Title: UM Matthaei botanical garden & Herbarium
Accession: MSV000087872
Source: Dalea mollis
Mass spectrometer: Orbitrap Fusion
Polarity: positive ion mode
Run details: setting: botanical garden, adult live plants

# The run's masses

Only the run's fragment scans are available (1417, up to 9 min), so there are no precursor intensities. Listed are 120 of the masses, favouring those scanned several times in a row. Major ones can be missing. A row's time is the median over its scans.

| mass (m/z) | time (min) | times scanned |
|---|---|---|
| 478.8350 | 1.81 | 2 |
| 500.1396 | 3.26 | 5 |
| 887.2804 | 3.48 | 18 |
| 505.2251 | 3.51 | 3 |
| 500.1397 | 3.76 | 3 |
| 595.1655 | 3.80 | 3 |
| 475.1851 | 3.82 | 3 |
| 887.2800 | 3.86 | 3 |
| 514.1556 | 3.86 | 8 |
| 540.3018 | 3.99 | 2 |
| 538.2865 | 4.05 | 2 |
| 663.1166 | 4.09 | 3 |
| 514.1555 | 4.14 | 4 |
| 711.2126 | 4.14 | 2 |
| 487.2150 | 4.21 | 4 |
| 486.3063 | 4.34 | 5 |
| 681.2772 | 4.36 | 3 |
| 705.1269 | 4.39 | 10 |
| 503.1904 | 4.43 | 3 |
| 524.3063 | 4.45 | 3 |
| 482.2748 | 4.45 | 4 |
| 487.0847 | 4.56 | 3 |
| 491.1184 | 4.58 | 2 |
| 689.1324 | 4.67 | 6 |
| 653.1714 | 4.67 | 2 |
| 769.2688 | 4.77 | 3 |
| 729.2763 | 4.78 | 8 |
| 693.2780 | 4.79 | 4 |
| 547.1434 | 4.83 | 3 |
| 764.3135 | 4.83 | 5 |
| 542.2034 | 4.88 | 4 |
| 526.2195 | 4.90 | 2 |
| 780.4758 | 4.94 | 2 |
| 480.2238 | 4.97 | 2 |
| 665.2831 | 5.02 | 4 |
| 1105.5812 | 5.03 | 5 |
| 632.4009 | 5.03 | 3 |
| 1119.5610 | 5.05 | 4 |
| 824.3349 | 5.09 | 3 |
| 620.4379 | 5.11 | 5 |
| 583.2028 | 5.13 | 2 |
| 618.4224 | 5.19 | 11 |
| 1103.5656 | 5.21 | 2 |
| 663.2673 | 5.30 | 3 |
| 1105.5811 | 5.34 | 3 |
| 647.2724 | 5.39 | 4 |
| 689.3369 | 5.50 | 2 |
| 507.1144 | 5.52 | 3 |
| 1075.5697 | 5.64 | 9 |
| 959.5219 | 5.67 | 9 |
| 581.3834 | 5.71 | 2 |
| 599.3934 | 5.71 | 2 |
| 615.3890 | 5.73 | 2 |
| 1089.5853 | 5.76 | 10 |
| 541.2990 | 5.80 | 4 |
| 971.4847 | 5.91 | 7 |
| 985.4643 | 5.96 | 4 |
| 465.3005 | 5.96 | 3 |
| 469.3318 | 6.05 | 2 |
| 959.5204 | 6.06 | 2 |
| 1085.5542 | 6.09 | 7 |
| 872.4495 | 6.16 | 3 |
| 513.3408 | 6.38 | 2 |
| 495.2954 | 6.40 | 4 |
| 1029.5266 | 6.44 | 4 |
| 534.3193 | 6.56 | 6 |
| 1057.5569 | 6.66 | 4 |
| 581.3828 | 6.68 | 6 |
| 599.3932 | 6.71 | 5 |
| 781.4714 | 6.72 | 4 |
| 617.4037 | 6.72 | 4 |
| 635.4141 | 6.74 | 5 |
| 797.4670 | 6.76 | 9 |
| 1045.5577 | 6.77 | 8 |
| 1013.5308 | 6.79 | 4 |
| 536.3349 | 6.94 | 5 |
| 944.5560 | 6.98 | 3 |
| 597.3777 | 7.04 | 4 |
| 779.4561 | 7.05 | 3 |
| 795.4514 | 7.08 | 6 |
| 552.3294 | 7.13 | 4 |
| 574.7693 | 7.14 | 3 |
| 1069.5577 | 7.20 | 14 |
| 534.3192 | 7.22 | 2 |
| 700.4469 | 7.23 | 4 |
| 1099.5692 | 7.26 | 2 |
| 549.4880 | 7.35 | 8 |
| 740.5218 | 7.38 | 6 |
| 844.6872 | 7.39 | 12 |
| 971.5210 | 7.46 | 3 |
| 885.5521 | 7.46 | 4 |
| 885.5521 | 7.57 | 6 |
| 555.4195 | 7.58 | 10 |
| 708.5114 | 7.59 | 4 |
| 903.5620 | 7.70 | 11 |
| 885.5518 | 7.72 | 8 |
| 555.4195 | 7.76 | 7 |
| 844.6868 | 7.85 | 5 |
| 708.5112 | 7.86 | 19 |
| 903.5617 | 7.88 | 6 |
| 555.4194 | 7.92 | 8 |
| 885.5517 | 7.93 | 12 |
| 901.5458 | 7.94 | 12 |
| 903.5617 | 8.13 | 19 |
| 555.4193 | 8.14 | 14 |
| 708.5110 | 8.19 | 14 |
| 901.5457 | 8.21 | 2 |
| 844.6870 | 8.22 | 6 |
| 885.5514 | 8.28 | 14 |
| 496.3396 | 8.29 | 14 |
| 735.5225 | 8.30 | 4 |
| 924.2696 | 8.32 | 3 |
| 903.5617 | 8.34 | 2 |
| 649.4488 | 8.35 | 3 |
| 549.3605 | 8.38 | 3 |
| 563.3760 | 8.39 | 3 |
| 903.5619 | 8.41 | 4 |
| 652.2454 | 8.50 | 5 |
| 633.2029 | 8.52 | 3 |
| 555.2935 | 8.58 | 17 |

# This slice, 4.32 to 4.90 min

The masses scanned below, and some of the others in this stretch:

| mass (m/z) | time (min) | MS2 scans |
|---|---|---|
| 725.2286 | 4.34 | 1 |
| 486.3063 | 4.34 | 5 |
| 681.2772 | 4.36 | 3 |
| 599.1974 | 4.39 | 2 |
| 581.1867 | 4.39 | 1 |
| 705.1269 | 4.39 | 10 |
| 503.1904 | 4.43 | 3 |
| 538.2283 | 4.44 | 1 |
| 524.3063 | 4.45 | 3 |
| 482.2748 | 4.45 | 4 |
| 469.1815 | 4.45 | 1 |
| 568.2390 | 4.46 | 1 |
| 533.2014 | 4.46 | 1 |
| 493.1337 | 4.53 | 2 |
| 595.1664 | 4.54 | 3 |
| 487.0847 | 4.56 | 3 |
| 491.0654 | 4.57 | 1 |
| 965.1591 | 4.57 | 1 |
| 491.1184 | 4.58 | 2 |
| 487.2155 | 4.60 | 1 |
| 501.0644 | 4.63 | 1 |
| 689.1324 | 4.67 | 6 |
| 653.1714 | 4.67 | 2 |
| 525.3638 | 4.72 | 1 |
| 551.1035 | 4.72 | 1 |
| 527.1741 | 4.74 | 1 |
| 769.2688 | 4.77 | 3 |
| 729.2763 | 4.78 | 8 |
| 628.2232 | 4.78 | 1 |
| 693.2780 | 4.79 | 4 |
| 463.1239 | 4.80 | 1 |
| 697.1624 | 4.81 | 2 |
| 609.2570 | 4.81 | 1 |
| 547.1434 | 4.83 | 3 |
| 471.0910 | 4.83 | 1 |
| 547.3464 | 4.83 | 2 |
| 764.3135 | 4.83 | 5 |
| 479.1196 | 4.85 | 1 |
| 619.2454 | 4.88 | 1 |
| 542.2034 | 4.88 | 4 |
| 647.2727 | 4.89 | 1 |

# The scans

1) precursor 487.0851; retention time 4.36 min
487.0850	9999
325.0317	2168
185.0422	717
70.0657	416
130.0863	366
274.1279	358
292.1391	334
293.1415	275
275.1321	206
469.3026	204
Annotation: Losses from the precursor: C6H10O5 to 325.0317. Low-mass fragments fit 130.0863 C6H12NO2+, 70.0657 C4H8N+. Possible markers: 70.0657 (proline immonium). Formula: undetermined. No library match.

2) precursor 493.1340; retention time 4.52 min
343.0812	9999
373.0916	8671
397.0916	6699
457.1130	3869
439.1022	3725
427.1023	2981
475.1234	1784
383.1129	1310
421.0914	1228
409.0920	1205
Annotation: Ion formula C23H25O12+; adduct and structure open. Confidence 1.00.

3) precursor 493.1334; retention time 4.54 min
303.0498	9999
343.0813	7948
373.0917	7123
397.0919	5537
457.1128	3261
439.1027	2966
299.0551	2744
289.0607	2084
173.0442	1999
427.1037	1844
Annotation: Peaks explained: 373.0917 C19H17O8+, 343.0813 C18H15O7+, 303.0498 C15H11O7+. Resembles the [M+H]+ spectrum of 2-C-beta-Glucofuranosylmangiferin (O=c1c2cc(O)c(O)cc2oc2cc(O)c(C3OC(C(O)CO)C(O)C3O)c(O)c12, m/z 423.0922); the precursor differs by +C4H6O. Likely C23H24O12, observed as [M+H]+. The link is tentative.

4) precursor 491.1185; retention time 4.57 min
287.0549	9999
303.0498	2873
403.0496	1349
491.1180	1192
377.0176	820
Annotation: Fragments: 303.0498 C15H11O7+, 287.0549 C15H11O6+. Ion formula C23H23O12+; adduct and structure open. Confidence 0.97.

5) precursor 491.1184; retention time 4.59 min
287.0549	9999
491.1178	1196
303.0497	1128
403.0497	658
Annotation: Ion formula C23H23O12+; adduct and structure open. Confidence 0.97. Likely class: Flavonoids.

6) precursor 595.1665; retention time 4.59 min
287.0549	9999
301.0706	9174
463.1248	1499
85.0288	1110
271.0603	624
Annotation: Ion formula C27H31O15+; adduct and structure open. Confidence 1.00.

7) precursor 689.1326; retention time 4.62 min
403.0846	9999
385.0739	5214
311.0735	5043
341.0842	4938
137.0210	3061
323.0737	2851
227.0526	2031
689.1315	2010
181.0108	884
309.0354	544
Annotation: Ion C29H30NaO18+, likely [M+Na]+ of C29H30O18; structure open. Confidence 0.99. Likely class: Flavonoids.
Possible structures for C29H30O18 [M+Na]+ (probability): CC(=O)OCC1OC(OC2C(Oc3c(-c4ccc(O)cc4)oc4cc(O)cc(O)c4c3=O)OC(C(=O)O)C(O)C2O)C(O)C(O)C1O (in silico) 0.13; other 0.87

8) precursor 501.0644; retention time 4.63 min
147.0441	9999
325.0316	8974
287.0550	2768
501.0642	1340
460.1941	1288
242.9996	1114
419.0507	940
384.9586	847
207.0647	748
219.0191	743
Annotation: Losses from the precursor: C6H8O6 to 325.0316. Ion formula probably C21H18NaO13+. A better scan would help confirm this. Confidence 0.81.

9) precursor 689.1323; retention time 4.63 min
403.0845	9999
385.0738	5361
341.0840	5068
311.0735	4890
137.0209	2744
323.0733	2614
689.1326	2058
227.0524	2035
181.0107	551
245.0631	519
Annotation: Ion C29H30NaO18+, likely [M+Na]+ of C29H30O18; structure open. Confidence 0.99.
Possible structures for C29H30O18 [M+Na]+ (probability): CC(=O)OCC1OC(OC2C(Oc3c(-c4ccc(O)cc4)oc4cc(O)cc(O)c4c3=O)OC(C(=O)O)C(O)C2O)C(O)C(O)C1O (in silico) 0.13; other 0.87

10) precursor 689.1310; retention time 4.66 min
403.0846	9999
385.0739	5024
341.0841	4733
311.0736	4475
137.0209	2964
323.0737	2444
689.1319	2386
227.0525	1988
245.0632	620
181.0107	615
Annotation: Ion C29H30NaO18+, likely [M+Na]+ of C29H30O18; structure open. Confidence 0.99.
Possible structures for C29H30O18 [M+Na]+ (probability): CC(=O)OCC1OC(OC2C(Oc3c(-c4ccc(O)cc4)oc4cc(O)cc(O)c4c3=O)OC(C(=O)O)C(O)C2O)C(O)C(O)C1O (in silico) 0.13; other 0.87

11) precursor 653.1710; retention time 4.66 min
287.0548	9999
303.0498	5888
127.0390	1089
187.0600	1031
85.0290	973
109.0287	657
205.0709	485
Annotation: Ion formula C29H33O17+; adduct and structure open. Confidence 0.99.

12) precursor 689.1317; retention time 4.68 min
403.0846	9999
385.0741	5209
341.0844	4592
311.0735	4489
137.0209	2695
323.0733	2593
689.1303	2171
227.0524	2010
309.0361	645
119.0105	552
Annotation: Ion C29H30NaO18+, likely [M+Na]+ of C29H30O18; structure open. Confidence 0.99. Likely class: Flavonoids.
Possible structures for C29H30O18 [M+Na]+ (probability): CC(=O)OCC1OC(OC2C(Oc3c(-c4ccc(O)cc4)oc4cc(O)cc(O)c4c3=O)OC(C(=O)O)C(O)C2O)C(O)C(O)C1O (in silico) 0.13; other 0.87

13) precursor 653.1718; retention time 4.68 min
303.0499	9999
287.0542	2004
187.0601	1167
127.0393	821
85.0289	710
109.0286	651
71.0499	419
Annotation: Level 3: related to the [M+H]+ ion of Sinocrassoside C1, CC1OC(Oc2cc(O)c3c(=O)c(OC4OC(CO)C(O)C(O)C4O)c(-c4ccc(O)cc4)oc3c2O)C(O)C(O)C1O, with +C2H2O (+42.0106 Da). So [M+H]+ of C29H32O17. Treat the relationship as a lead only.

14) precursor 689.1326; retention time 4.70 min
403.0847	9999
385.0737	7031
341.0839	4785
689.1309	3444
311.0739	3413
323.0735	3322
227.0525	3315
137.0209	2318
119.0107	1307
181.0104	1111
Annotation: Ion C29H30NaO18+, likely [M+Na]+ of C29H30O18; structure open. Confidence 0.99.
Possible structures for C29H30O18 [M+Na]+ (probability): CC(=O)OCC1OC(OC2C(Oc3c(-c4ccc(O)cc4)oc4cc(O)cc(O)c4c3=O)OC(C(=O)O)C(O)C2O)C(O)C(O)C1O (in silico) 0.13; other 0.87

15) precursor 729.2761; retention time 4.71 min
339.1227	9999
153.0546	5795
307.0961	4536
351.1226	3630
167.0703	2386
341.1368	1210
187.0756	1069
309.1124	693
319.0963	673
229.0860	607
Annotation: Ion formula C37H45O15+; adduct and structure open. Confidence 0.92.

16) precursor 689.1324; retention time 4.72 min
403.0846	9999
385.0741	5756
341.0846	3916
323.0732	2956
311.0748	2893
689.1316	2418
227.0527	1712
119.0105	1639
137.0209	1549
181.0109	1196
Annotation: Ion C29H30NaO18+, likely [M+Na]+ of C29H30O18; structure open. Confidence 0.99.
Possible structures for C29H30O18 [M+Na]+ (probability): CC(=O)OCC1OC(OC2C(Oc3c(-c4ccc(O)cc4)oc4cc(O)cc(O)c4c3=O)OC(C(=O)O)C(O)C2O)C(O)C(O)C1O (in silico) 0.13; other 0.87

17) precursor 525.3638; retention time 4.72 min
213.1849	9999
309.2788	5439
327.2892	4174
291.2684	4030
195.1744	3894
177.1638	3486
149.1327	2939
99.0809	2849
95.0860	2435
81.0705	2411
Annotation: Ion C26H53O10+, likely [M+H]+ of C26H52O10; structure open. Confidence 0.93. Likely class: Fatty Acyls.

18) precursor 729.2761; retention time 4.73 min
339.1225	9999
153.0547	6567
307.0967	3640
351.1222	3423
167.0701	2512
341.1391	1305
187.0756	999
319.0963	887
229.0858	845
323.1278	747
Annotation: Peaks explained: 339.1225 C20H19O5+, 307.0967 C19H15O4+, 153.0547 C8H9O3+. Ion formula C37H45O15+; adduct and structure open. Confidence 0.92.

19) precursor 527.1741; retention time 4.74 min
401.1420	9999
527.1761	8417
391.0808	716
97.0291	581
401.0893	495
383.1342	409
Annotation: Fragment formulas: 401.1420 C16H26NaO10+, 383.1342 C18H23O9+, 97.0291 C5H5O2+. Ion formula probably C22H32NaO13+. Confidence 0.65.

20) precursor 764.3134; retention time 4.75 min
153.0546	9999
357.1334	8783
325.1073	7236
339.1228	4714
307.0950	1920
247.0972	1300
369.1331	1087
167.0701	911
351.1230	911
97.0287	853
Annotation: Peaks explained: 357.1334 C20H21O6+, 153.0546 C8H9O3+. Ion C37H50NO16+, likely [M+NH4]+ of C37H46O16; structure open. Confidence 0.97. Likely class: 2-arylbenzofuran flavonoids.
Possible structures for C37H46O16 [M+NH4]+ (probability): COc1cc(C(O)C(CO)Oc2c(OC)cc(C3Oc4c(OC)cc(C=CCO)cc4C3COC3OC(CO)C(O)C(O)C3O)cc2OC)ccc1O 0.12; COc1cc(C(O)C(CO)Oc2c(OC)cc(C3Oc4c(OC)cc(C=CCO)cc4C3CO)cc2OC)ccc1OC1OC(CO)C(O)C(O)C1O (in silico) 0.03; other 0.85

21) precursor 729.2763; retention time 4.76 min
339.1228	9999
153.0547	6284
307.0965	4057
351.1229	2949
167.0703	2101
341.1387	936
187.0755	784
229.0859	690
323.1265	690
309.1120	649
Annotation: Comes out with scan 20, and the two masses fit one molecule, C37H46O16, as [M+NH4]+ there and [M+H-H2O]+ here. That would make the ion C37H45O15+.

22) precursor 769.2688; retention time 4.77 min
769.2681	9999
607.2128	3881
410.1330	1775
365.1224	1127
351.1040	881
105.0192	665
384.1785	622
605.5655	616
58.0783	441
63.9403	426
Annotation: Appears at about the same time as scan 20, and together they fit one molecule, C37H46O16, as [M+NH4]+ there and [M+Na]+ here. [M+Na]+ of C37H46O16; a weak lead is COc1cc(C2OC(c3cc(OC)c(OC(CO)C(O)c4ccc(OC5OC(CO)C(O)C(O)C5O)c(OC)c4)c(OC)c3)C3COCC23)ccc1O or something close to it. Confidence 0.51.

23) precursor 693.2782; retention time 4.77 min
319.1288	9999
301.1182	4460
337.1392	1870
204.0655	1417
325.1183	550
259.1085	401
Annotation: Ion formula probably C35H41N4O11+. Confidence 0.74.

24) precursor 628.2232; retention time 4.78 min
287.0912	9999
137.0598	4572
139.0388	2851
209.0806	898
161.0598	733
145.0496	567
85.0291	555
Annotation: Peaks explained: 287.0912 C16H15O5+, 209.0806 C11H13O4+, 161.0598 C10H9O2+, 145.0496 C6H9O4+, 139.0388 C7H7O3+, 137.0598 C8H9O2+. Ion C28H38NO15+, likely [M+NH4]+ of C28H34O15; structure open. Confidence 0.98.
Possible structures for C28H34O15 [M+NH4]+ (probability): COc1ccc2c(c1)OC1c3ccc(OC4OC(CO)C(O)C(O)C4O)c(OC4OC(CO)C(O)C(O)C4O)c3OCC21 0.12; other 0.88

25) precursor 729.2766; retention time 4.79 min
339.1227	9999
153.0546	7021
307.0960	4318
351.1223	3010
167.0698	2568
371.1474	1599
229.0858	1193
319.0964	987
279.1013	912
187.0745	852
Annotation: Appears at about the same time as scan 20, and the two masses fit one molecule, C37H46O16, as [M+NH4]+ there and [M+H-H2O]+ here. That would make the ion C37H45O15+.

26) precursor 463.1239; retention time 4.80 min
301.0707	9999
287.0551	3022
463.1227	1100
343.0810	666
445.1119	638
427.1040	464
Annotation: Peaks explained: 445.1119 C22H21O10+, 427.1040 C22H19O9+, 343.0810 C18H15O7+, 301.0707 C16H13O6+, 287.0551 C15H11O6+. Ion formula C22H23O11+; adduct and structure open. Confidence 1.00.

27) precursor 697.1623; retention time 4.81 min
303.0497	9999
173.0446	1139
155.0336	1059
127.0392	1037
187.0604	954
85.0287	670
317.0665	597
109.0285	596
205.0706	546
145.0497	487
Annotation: Fragments: 303.0497 C15H11O7+, 173.0446 C7H9O5+, 155.0336 C7H7O4+. [M+H]+ of C30H32O19; a weak lead is Quercetin 3-(6''-malonylneohesperidoside), CC1OC(OC2C(Oc3c(-c4ccc(O)c(O)c4)oc4cc(O)cc(O)c4c3=O)OC(COC(=O)CC(=O)O)C(O)C2O)C(O)C(O)C1O or something close to it. Confidence 0.52.

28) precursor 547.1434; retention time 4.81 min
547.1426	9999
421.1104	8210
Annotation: Ion C24H28NaO13+, likely [M+Na]+ of C24H28O13; structure open. Confidence 0.95.
Possible structures for C24H28O13 [M+Na]+ (probability): Cc1occc(=O)c1OC1OC(COC2OCC(O)(COC(=O)c3ccccc3)C2O)C(O)C(O)C1O (in silico) 0.14; Cc1occc(=O)c1OC1OC(CO)C(O)C(O)C1OC1OCC(O)(COC(=O)c2ccccc2)C1O (in silico) 0.03; other 0.83

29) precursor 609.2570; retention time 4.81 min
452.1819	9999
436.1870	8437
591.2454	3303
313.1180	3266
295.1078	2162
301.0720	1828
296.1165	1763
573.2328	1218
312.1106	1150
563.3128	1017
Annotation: Losses from the precursor: H2O to 591.2454. Formula candidates: C34H38N2NaO7+, score 0.82. If right, neutral C34H38N2O7, [M+Na]+. Under C34H38N2NaO7+: peaks explained: 591.2454 C34H36N2NaO6+, 452.1819 C27H27NNaO4+, 436.1870 C27H27NNaO3+. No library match.

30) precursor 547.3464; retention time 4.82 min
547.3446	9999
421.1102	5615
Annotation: Ion formula probably C26H52NaO10+. A better scan would help confirm this.

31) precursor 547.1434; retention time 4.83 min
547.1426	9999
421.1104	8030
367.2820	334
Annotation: Ion C24H28NaO13+, likely [M+Na]+ of C24H28O13; structure open. Confidence 0.96. Likely class: Organooxygen compounds.
Possible structures for C24H28O13 [M+Na]+ (probability): Cc1occc(=O)c1OC1OC(COC2OCC(O)(COC(=O)c3ccccc3)C2O)C(O)C(O)C1O (in silico) 0.14; Cc1occc(=O)c1OC1OC(CO)C(O)C(O)C1OC1OCC(O)(COC(=O)c2ccccc2)C1O (in silico) 0.03; other 0.83

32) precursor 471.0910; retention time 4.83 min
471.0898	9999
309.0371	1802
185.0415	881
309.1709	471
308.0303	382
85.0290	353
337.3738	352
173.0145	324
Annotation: Ion C21H20NaO11+, likely [M+Na]+ of C21H20O11; structure open. Confidence 0.95.
Possible structures for C21H20O11 [M+Na]+ (probability): Maritimetin-6-O-glucoside, O=C1C(=Cc2ccc(O)c(O)c2)Oc2c1ccc(OC1OC(CO)C(O)C(O)C1O)c2O 0.12; Luteolin-4'-O-glucoside, O=c1cc(-c2ccc(OC3OC(CO)C(O)C(O)C3O)c(O)c2)oc2cc(O)cc(O)c12 0.04; kaempferol-7-O-hexoside, O=c1c(O)c(-c2ccc(O)cc2)oc2cc(OC3OC(CO)C(O)C(O)C3O)cc(O)c12 0.04; Kaempferol-3-O-glucoside, O=c1c(OC2OC(CO)C(O)C(O)C2O)c(-c2ccc(O)cc2)oc2cc(O)cc(O)c12 0.03; other 0.77

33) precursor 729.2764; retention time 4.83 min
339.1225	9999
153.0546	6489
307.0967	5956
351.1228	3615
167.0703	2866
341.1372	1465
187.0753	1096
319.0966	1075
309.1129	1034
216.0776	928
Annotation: Elutes with scan 20, and the two masses fit one molecule, C37H46O16, as [M+NH4]+ there and [M+H-H2O]+ here. So this ion is probably C37H45O15+.

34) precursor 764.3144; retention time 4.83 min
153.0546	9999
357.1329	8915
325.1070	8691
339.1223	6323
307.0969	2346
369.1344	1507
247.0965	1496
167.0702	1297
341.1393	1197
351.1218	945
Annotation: Comes out with scan 22, and the two masses fit one molecule, C37H46O16, as [M+Na]+ there and [M+NH4]+ here. The ion is then C37H50NO16+.
Possible structures for C37H46O16 [M+NH4]+ (probability): COc1cc(C(O)C(CO)Oc2c(OC)cc(C3Oc4c(OC)cc(C=CCO)cc4C3COC3OC(CO)C(O)C(O)C3O)cc2OC)ccc1O 0.12; COc1cc(C(O)C(CO)Oc2c(OC)cc(C3Oc4c(OC)cc(C=CCO)cc4C3CO)cc2OC)ccc1OC1OC(CO)C(O)C(O)C1O (in silico) 0.03; other 0.85

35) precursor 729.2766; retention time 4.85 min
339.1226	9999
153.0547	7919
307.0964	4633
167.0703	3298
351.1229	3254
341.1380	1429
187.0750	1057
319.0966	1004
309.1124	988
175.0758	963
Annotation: Elutes with scan 20, and together they fit one molecule, C37H46O16, as [M+NH4]+ there and [M+H-H2O]+ here. So this ion is probably C37H45O15+.

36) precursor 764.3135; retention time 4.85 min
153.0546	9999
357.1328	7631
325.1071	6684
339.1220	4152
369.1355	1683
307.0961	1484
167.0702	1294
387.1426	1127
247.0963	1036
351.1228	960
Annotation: Appears at about the same time as scan 22, and the two masses fit one molecule, C37H46O16, as [M+Na]+ there and [M+NH4]+ here. That would make the ion C37H50NO16+.
Possible structures for C37H46O16 [M+NH4]+ (probability): COc1cc(C(O)C(CO)Oc2c(OC)cc(C3Oc4c(OC)cc(C=CCO)cc4C3COC3OC(CO)C(O)C(O)C3O)cc2OC)ccc1O 0.13; COc1cc(C(O)C(CO)Oc2c(OC)cc(C3Oc4c(OC)cc(C=CCO)cc4C3CO)cc2OC)ccc1OC1OC(CO)C(O)C(O)C1O (in silico) 0.03; other 0.84

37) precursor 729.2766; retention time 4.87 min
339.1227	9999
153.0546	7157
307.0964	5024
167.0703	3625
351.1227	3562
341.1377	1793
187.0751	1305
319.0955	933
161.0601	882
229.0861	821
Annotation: Elutes with scan 20, and the two masses fit one molecule, C37H46O16, as [M+NH4]+ there and [M+H-H2O]+ here. That would make the ion C37H45O15+.

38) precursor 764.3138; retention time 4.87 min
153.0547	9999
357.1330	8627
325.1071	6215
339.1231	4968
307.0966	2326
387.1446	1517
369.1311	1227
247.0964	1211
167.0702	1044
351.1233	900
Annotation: Appears at about the same time as scan 22, and the two masses fit one molecule, C37H46O16, as [M+Na]+ there and [M+NH4]+ here. So this ion is probably C37H50NO16+.
Possible structures for C37H46O16 [M+NH4]+ (probability): COc1cc(C(O)C(CO)Oc2c(OC)cc(C3Oc4c(OC)cc(C=CCO)cc4C3COC3OC(CO)C(O)C(O)C3O)cc2OC)ccc1O 0.13; COc1cc(C(O)C(CO)Oc2c(OC)cc(C3Oc4c(OC)cc(C=CCO)cc4C3CO)cc2OC)ccc1OC1OC(CO)C(O)C(O)C1O (in silico) 0.03; other 0.84

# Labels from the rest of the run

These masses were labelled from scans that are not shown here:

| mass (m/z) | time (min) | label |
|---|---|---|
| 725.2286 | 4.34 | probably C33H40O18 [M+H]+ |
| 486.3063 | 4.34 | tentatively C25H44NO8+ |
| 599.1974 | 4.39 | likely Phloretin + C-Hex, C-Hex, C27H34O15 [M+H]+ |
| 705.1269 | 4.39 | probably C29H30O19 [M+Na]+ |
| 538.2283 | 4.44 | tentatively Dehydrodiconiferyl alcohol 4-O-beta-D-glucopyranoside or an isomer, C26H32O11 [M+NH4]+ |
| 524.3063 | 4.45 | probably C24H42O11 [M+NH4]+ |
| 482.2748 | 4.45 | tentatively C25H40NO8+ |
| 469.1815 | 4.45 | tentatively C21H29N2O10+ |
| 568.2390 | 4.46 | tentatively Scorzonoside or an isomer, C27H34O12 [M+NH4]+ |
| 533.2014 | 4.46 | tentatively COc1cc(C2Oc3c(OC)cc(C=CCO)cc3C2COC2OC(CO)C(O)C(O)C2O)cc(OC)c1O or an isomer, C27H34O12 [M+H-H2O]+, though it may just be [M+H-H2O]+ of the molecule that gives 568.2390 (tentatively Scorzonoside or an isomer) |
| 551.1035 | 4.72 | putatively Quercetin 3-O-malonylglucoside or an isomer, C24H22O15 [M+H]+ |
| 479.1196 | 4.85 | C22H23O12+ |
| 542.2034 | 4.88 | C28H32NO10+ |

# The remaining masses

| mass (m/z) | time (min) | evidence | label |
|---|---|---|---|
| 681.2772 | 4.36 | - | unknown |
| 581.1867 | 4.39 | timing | probably [M+H-H2O]+ of the molecule that gives 599.1974 (likely Phloretin + C-Hex, C-Hex) |
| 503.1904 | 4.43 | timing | probably [M+H-H2O]+ of the molecule that gives 538.2283 (C26H32O11) |
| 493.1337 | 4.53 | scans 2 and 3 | probably C23H24O12 [M+H]+ |
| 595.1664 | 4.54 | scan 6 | C27H31O15+ |
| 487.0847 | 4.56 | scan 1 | unknown |
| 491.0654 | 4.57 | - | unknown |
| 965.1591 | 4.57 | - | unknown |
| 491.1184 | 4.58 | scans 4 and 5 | C23H23O12+ |
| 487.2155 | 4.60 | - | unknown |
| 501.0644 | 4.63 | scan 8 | tentatively C21H18NaO13+ |
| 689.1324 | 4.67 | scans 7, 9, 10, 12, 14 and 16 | probably C29H30O18 [M+Na]+ |
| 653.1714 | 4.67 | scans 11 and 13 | probably C29H32O17 [M+H]+ |
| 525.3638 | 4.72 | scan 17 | probably C26H52O10 [M+H]+ |
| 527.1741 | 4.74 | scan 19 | tentatively C22H32NaO13+ |
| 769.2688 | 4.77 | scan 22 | tentatively COc1cc(C2OC(c3cc(OC)c(OC(CO)C(O)c4ccc(OC5OC(CO)C(O)C(O)C5O)c(OC)c4)c(OC)c3)C3COCC23)ccc1O or an isomer, C37H46O16 [M+Na]+ |
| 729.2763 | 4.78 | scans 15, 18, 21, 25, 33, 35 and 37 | C37H45O15+ |
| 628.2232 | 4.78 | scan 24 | probably C28H34O15 [M+NH4]+ |
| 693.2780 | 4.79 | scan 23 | tentatively C35H41N4O11+ |
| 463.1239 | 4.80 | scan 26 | C22H23O11+ |
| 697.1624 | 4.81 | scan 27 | tentatively Quercetin 3-(6''-malonylneohesperidoside) or an isomer, C30H32O19 [M+H]+ |
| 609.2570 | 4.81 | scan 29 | unknown |
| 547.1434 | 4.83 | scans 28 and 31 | probably C24H28O13 [M+Na]+ |
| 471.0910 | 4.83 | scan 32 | probably C21H20O11 [M+Na]+ |
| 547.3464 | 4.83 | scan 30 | tentatively C26H52NaO10+ |
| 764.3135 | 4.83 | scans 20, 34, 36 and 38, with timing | probably [M+NH4]+ of the molecule that gives 769.2688 (C37H46O16) |
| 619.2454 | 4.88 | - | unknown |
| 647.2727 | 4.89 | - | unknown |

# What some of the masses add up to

- At 4.39 min, 2 masses probably come from one molecule, likely Phloretin + C-Hex, C-Hex (C27H34O15): 599.1974 [M+H]+ and 581.1867 [M+H-H2O]+.
- At 4.44 min, 2 masses probably come from one molecule, tentatively Dehydrodiconiferyl alcohol 4-O-beta-D-glucopyranoside or an isomer (C26H32O11): 538.2283 [M+NH4]+ and 503.1904 [M+H-H2O]+.
- At 4.77 min, 2 masses probably come from one molecule, tentatively COc1cc(C2OC(c3cc(OC)c(OC(CO)C(O)c4ccc(OC5OC(CO)C(O)C(O)C5O)c(OC)c4)c(OC)c3)C3COCC23)ccc1O or an isomer (C37H46O16): 769.2688 [M+Na]+ and 764.3135 [M+NH4]+.